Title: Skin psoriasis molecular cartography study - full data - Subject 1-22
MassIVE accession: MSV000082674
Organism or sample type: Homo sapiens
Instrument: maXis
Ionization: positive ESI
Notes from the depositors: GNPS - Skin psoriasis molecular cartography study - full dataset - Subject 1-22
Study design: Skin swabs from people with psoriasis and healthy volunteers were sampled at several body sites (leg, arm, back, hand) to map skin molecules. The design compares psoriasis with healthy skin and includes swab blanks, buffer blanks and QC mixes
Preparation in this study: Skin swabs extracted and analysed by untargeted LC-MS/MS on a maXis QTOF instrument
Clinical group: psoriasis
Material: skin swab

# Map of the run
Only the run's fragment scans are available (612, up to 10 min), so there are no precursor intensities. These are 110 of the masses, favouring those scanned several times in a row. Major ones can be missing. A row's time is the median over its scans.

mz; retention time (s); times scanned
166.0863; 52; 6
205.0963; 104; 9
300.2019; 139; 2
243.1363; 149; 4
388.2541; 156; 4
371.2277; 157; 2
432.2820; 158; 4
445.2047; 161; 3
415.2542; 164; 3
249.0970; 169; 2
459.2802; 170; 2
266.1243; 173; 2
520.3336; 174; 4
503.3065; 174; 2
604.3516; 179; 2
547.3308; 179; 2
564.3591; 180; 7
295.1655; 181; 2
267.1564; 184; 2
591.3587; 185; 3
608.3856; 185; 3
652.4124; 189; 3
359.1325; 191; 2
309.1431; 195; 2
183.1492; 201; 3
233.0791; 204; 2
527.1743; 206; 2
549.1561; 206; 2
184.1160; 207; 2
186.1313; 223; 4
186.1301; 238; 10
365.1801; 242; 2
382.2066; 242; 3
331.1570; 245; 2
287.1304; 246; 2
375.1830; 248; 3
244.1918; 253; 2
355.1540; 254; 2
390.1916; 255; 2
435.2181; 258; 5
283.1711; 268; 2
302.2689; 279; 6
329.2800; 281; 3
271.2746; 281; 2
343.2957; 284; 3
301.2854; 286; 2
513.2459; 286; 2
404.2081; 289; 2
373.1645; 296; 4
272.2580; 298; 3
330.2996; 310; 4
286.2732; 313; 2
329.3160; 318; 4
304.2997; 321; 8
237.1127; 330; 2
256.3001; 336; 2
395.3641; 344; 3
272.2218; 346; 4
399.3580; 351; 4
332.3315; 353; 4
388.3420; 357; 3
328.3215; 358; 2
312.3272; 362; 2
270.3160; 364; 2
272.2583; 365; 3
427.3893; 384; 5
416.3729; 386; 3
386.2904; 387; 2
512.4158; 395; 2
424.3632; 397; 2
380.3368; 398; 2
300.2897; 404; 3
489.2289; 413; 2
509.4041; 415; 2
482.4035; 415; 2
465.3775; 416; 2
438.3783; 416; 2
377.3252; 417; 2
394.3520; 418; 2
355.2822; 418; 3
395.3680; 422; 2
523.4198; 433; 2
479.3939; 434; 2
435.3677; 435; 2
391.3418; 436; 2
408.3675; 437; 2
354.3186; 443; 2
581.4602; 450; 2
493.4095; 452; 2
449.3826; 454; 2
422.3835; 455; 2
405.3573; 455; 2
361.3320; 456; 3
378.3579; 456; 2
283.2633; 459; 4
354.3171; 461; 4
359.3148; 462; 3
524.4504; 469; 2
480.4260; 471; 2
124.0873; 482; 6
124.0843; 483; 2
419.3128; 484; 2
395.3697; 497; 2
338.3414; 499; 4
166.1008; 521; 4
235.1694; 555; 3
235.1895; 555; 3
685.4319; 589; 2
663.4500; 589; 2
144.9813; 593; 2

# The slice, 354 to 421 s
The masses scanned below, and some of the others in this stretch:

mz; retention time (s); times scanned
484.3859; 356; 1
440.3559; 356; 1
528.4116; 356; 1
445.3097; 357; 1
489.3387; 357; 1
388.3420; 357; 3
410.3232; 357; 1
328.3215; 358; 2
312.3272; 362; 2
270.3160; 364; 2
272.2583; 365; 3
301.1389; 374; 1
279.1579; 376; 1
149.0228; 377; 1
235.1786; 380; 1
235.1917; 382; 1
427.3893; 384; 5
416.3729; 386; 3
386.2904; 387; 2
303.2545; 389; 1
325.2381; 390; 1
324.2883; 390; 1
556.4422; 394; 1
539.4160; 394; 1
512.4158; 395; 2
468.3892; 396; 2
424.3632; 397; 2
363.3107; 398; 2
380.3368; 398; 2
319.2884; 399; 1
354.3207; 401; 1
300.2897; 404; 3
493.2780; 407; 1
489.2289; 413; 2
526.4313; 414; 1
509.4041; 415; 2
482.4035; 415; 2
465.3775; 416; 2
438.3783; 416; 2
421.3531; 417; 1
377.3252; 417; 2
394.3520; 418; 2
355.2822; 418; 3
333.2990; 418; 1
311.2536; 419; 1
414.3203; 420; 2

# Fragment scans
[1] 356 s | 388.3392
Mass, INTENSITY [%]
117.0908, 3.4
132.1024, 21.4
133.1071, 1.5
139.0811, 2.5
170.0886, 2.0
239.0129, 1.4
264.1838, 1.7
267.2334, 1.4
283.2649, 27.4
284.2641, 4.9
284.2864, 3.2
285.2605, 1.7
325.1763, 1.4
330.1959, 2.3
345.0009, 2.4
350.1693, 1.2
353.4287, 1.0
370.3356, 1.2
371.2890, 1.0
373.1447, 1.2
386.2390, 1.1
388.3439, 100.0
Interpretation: Best ion formula, uncertain: C22H46NO4+. A better scan would help confirm this. Estimated probability 0.77.
Peaks:
117.0908: C6H13O2+
132.1024: C6H14NO2+
283.2649: C18H35O2+
388.3439: C22H46NO4+ (precursor)

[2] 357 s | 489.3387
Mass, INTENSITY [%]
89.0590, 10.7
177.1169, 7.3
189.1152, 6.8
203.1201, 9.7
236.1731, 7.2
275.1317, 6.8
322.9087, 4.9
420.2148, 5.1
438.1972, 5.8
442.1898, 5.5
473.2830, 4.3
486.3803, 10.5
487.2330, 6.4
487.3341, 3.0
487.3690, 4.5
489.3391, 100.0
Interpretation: Ion formula C24H50NaO8+; adduct and structure open. This ion alone may not settle the call.

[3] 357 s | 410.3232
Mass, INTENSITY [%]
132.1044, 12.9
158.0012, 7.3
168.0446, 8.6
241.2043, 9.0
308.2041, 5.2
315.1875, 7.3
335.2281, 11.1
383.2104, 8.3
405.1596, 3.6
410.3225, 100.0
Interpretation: Best ion formula, uncertain: C24H44NO4+. A better scan would help confirm this.

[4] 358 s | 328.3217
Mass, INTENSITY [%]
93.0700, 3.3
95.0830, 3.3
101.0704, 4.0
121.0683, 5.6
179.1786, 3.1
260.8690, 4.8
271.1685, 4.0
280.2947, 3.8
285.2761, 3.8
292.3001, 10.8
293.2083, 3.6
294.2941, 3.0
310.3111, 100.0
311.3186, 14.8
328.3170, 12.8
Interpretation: Ion formula C20H42NO2+; adduct and structure open. Estimated probability 0.98.
Peaks:
292.3001: C20H38N+ (loss of 2 H2O)
310.3111: C20H40NO+ (loss of H2O)
328.3170: C20H42NO2+ (precursor)
Chance of each structure for C20H41NO2 [M+H]+:
N,N-Dimethylsphingosine, CCCCCCCCCCCCCC=CC(O)C(CO)N(C)C 0.16
2-(methylamino)nonadec-4-ene-1,3-diol, CCCCCCCCCCCCCCC=CC(O)C(CO)NC 0.09
something else 0.75

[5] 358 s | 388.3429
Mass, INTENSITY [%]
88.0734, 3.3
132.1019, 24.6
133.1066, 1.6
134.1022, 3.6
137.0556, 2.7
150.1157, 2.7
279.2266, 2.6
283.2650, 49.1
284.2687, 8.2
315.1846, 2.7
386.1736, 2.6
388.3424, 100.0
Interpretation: Best ion formula, uncertain: C22H46NO4+. A better scan would help confirm this. Estimated probability 0.77.
Peaks:
132.1019: C6H14NO2+
283.2650: C18H35O2+
388.3424: C22H46NO4+ (precursor)

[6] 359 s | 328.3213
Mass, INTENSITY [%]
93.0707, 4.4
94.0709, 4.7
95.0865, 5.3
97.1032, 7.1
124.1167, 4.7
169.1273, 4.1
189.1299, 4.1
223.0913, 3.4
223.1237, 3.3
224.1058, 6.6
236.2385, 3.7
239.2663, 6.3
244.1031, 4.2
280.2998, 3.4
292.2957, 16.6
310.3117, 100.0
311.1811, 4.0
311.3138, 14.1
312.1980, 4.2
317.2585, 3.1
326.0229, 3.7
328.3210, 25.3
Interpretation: Ion formula C20H42NO2+; adduct and structure open. Estimated probability 0.98.
Peaks:
93.0707: C7H9+
95.0865: C7H11+
310.3117: C20H40NO+ (loss of H2O)
328.3210: C20H42NO2+ (precursor)

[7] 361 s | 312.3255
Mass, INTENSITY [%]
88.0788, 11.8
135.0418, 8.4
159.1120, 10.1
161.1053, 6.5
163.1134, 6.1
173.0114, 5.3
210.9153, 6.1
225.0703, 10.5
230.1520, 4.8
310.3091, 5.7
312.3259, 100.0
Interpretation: Best ion formula, uncertain: C20H42NO+.

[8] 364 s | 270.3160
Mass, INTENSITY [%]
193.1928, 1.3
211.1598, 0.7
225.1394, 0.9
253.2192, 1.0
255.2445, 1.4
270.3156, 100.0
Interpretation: Best ion formula, uncertain: C18H40N+.

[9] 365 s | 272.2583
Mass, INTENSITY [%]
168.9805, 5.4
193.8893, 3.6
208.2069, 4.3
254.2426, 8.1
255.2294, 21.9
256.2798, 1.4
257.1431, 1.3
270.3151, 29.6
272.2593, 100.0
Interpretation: Ion formula C16H34NO2+; adduct and structure open. A better scan would help confirm this.

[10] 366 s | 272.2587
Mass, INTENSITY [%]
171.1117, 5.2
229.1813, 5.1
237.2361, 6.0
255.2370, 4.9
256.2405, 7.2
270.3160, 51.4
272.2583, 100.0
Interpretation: Ion formula C16H34NO2+; adduct and structure open. A better scan would help confirm this.

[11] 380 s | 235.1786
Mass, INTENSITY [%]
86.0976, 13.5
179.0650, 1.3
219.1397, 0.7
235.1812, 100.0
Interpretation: Best ion formula, uncertain: C14H23N2O+. A better scan would help confirm this.

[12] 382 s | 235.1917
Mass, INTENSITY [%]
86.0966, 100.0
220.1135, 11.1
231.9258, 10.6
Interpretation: Likely formula C13H22N4 ([M+H]+, ion C13H23N4+). Estimated probability 0.83.
Peaks:
86.0966: C5H12N+

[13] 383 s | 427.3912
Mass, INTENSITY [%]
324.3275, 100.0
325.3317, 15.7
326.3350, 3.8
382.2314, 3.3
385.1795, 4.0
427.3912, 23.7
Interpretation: Tentatively carboxymethyl-dimethyl-[3-(octadecanoylamino)propyl]azanium, CCCCCCCCCCCCCCCCCC(=O)NCCC[N+](C)(C)CC(=O)[O-] or a related isomer (C25H50N2O3, [M+H]+). Estimated probability 0.68.
Peaks:
324.3275: C21H42NO+
427.3912: C25H51N2O3+ (precursor)

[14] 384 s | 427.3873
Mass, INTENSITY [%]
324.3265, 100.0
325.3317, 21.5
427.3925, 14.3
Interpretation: Tentatively carboxymethyl-dimethyl-[3-(octadecanoylamino)propyl]azanium, CCCCCCCCCCCCCCCCCC(=O)NCCC[N+](C)(C)CC(=O)[O-] or a related isomer (C25H50N2O3, [M+H]+). Estimated probability 0.65.
Peaks:
324.3265: C21H42NO+
427.3925: C25H51N2O3+ (precursor)

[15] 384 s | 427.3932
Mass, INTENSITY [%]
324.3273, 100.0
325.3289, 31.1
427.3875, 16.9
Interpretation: Tentatively carboxymethyl-dimethyl-[3-(octadecanoylamino)propyl]azanium, CCCCCCCCCCCCCCCCCC(=O)NCCC[N+](C)(C)CC(=O)[O-] or a related isomer (C25H50N2O3, [M+H]+). Estimated probability 0.61.
Peaks:
324.3273: C21H42NO+
427.3875: C25H51N2O3+ (precursor)

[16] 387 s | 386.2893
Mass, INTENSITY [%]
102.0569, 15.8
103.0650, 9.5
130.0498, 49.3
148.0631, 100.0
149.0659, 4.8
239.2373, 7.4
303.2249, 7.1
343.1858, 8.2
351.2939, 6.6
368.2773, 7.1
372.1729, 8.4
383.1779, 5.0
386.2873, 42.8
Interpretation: Best ion formula, uncertain: C21H40NO5+. A better scan would help confirm this. Some main peaks are unassigned, so the spectrum may be mixed.

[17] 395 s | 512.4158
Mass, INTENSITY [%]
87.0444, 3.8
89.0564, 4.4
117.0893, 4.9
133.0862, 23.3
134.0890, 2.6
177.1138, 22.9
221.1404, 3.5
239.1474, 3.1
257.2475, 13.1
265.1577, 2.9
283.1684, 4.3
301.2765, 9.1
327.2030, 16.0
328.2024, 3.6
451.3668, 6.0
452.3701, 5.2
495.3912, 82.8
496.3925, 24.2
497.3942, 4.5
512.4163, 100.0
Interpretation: Ion formula C26H58NO8+; adduct and structure open. Estimated probability 0.98. Likely class: Organooxygen compounds.
Peaks:
87.0444: C4H7O2+
133.0862: C6H13O3+
177.1138: C11H15NO+•
257.2475: C16H33O2+
327.2030: C14H31O8+
495.3912: C26H55O8+ (loss of NH3)
512.4163: C26H58NO8+ (precursor)

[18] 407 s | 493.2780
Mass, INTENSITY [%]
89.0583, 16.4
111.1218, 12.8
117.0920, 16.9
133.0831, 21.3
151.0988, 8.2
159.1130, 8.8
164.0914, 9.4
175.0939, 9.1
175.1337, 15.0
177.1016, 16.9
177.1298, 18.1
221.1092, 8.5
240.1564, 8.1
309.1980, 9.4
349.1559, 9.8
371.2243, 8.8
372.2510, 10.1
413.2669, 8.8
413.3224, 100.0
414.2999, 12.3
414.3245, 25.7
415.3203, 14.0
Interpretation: Tentatively CCCCCCCCCCCCCCOCCOCCOCCOCCOS(=O)(=O)O or a related isomer (C22H46O8S, [M+Na]+). A better scan would help confirm this. Estimated probability 0.68.
Peaks:
117.0920: C6H13O2+
175.1337: C9H19O3+
177.1298: C9H21OS+
413.2669: C21H42NaO4S+ (loss of CH4O4)
413.3224: C22H46NaO5+ (loss of SO3)

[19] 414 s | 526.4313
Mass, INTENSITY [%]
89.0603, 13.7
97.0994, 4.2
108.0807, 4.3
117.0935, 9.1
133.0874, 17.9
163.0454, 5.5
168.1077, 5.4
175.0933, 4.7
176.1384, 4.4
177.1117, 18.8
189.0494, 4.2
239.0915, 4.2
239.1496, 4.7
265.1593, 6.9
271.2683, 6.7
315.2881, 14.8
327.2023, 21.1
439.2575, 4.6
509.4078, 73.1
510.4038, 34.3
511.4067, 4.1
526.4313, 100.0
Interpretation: Ion formula C27H60NO8+; adduct and structure open. Estimated probability 0.92. Likely class: Organooxygen compounds.
Peaks:
239.1496: C10H23O6+
327.2023: C14H31O8+
509.4078: C27H57O8+ (loss of NH3)
526.4313: C27H60NO8+ (precursor)

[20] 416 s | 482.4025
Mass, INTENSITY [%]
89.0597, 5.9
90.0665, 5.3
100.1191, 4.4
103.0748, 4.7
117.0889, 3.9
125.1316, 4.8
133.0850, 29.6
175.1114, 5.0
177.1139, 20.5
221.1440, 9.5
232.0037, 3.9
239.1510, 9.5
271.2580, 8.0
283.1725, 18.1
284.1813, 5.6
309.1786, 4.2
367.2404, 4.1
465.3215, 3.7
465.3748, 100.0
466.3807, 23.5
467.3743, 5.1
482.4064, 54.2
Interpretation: Ion formula C25H56NO7+; adduct and structure open. Estimated probability 0.94.
Peaks:
103.0748: C5H11O2+
125.1316: C9H17+
175.1114: C12H15O+
465.3748: C25H53O7+ (loss of NH3)
482.4064: C25H56NO7+ (precursor)

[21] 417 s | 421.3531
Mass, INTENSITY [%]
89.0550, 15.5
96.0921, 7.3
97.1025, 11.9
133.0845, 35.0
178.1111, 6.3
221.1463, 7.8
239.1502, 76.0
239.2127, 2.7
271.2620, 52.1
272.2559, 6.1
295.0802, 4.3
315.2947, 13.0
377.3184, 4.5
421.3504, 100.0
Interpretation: Likely formula C23H48O6 ([M+H]+, ion C23H49O6+). Estimated probability 0.80.
Peaks:
239.1502: C10H23O6+
271.2620: C17H35O2+
421.3504: C23H49O6+ (precursor)
Chance of each structure for C23H48O6 [M+H]+:
2-[2-[2-[2-(2-tridecoxyethoxy)ethoxy]ethoxy]ethoxy]ethanol, CCCCCCCCCCCCCOCCOCCOCCOCCOCCO 0.39
CCCCCCCC(CCCCC)OCCOCCOCCOCCOCCO 0.07
CCCCCCCOCCOCCOCCOCCOCCOCCCCCC 0.05
CCC(CCCCCCOCCOCCOCCOCCOCCO)CC(C)C 0.04
CCCCCCCCC(CCCC)OCCOCCOCCOCCOCCO 0.03
something else 0.42

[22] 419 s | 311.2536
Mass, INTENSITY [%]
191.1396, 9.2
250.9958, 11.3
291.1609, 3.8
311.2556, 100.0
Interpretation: Best ion formula, uncertain: C17H36NaO3+. This ion alone may not settle the call.

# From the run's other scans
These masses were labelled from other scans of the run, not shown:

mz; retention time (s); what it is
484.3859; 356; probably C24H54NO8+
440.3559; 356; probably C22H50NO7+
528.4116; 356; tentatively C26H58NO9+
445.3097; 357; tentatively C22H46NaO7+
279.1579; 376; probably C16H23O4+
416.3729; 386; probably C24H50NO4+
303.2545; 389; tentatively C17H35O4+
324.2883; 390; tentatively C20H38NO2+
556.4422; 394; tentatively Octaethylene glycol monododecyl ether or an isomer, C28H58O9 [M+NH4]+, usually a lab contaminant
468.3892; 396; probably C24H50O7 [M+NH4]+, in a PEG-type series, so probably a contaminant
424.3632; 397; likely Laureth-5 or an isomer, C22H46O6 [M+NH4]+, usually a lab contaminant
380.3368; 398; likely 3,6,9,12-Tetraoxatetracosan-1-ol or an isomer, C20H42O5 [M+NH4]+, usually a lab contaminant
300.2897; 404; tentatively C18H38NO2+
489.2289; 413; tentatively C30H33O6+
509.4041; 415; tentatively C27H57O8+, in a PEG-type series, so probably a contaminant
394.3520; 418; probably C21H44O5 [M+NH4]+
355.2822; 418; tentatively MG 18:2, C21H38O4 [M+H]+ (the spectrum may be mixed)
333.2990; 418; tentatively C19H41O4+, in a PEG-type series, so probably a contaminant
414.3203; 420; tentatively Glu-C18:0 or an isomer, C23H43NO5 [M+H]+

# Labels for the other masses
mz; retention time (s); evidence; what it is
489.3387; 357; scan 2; probably C24H50NaO8+
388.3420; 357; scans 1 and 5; tentatively C22H46NO4+
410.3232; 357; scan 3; tentatively C24H44NO4+
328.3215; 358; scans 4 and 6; C20H42NO2+
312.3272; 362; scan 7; tentatively C20H42NO+
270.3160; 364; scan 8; tentatively C18H40N+
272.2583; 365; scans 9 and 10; probably C16H34NO2+
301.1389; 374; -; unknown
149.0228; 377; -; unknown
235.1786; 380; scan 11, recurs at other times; tentatively C14H23N2O+ (perhaps background, or a peak's tail)
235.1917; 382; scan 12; probably C13H22N4 [M+H]+
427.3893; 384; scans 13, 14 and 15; tentatively carboxymethyl-dimethyl-[3-(octadecanoylamino)propyl]azanium or an isomer, C25H50N2O3 [M+H]+, usually a lab contaminant
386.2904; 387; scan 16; tentatively C21H40NO5+ (the spectrum may be mixed)
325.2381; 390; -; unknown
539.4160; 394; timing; probably [M+H]+ of the molecule that gives 556.4422 (tentatively Octaethylene glycol monododecyl ether or an isomer), usually a lab contaminant
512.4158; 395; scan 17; C26H58NO8+, in a PEG-type series, so probably a contaminant
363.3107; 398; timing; probably [M+H]+ of the molecule that gives 380.3368 (likely 3,6,9,12-Tetraoxatetracosan-1-ol or an isomer), usually a lab contaminant
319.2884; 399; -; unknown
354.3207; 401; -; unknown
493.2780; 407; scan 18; tentatively CCCCCCCCCCCCCCOCCOCCOCCOCCOS(=O)(=O)O or an isomer, C22H46O8S [M+Na]+, usually a lab contaminant
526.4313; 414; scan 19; C27H60NO8+
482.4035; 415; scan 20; C25H56NO7+
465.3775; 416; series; probably a PEG-type polymer or detergent, in a series 44.026 Da apart in neutral mass
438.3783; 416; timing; probably [M+NH4]+ of the molecule that gives 421.3531 (C23H48O6), in a PEG-type series, so probably a contaminant
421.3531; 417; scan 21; probably C23H48O6 [M+H]+, in a PEG-type series, so probably a contaminant
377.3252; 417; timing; probably [M+H]+ of the molecule that gives 394.3520 (C21H44O5)
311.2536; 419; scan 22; tentatively C17H36NaO3+

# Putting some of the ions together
- At 394 s, 2 masses probably come from one molecule, tentatively Octaethylene glycol monododecyl ether or an isomer (C28H58O9), usually a lab contaminant: 556.4422 [M+NH4]+ and 539.4160 [M+H]+.
- At 398 s, 2 masses probably come from one molecule, likely 3,6,9,12-Tetraoxatetracosan-1-ol or an isomer (C20H42O5), usually a lab contaminant: 380.3368 [M+NH4]+ and 363.3107 [M+H]+.
- At 417 s, 2 masses probably come from one molecule, C23H48O6, in a PEG-type series, so probably a contaminant: 421.3531 [M+H]+ and 438.3783 [M+NH4]+.
- At 418 s, 2 masses probably come from one molecule, C21H44O5: 394.3520 [M+NH4]+ and 377.3252 [M+H]+.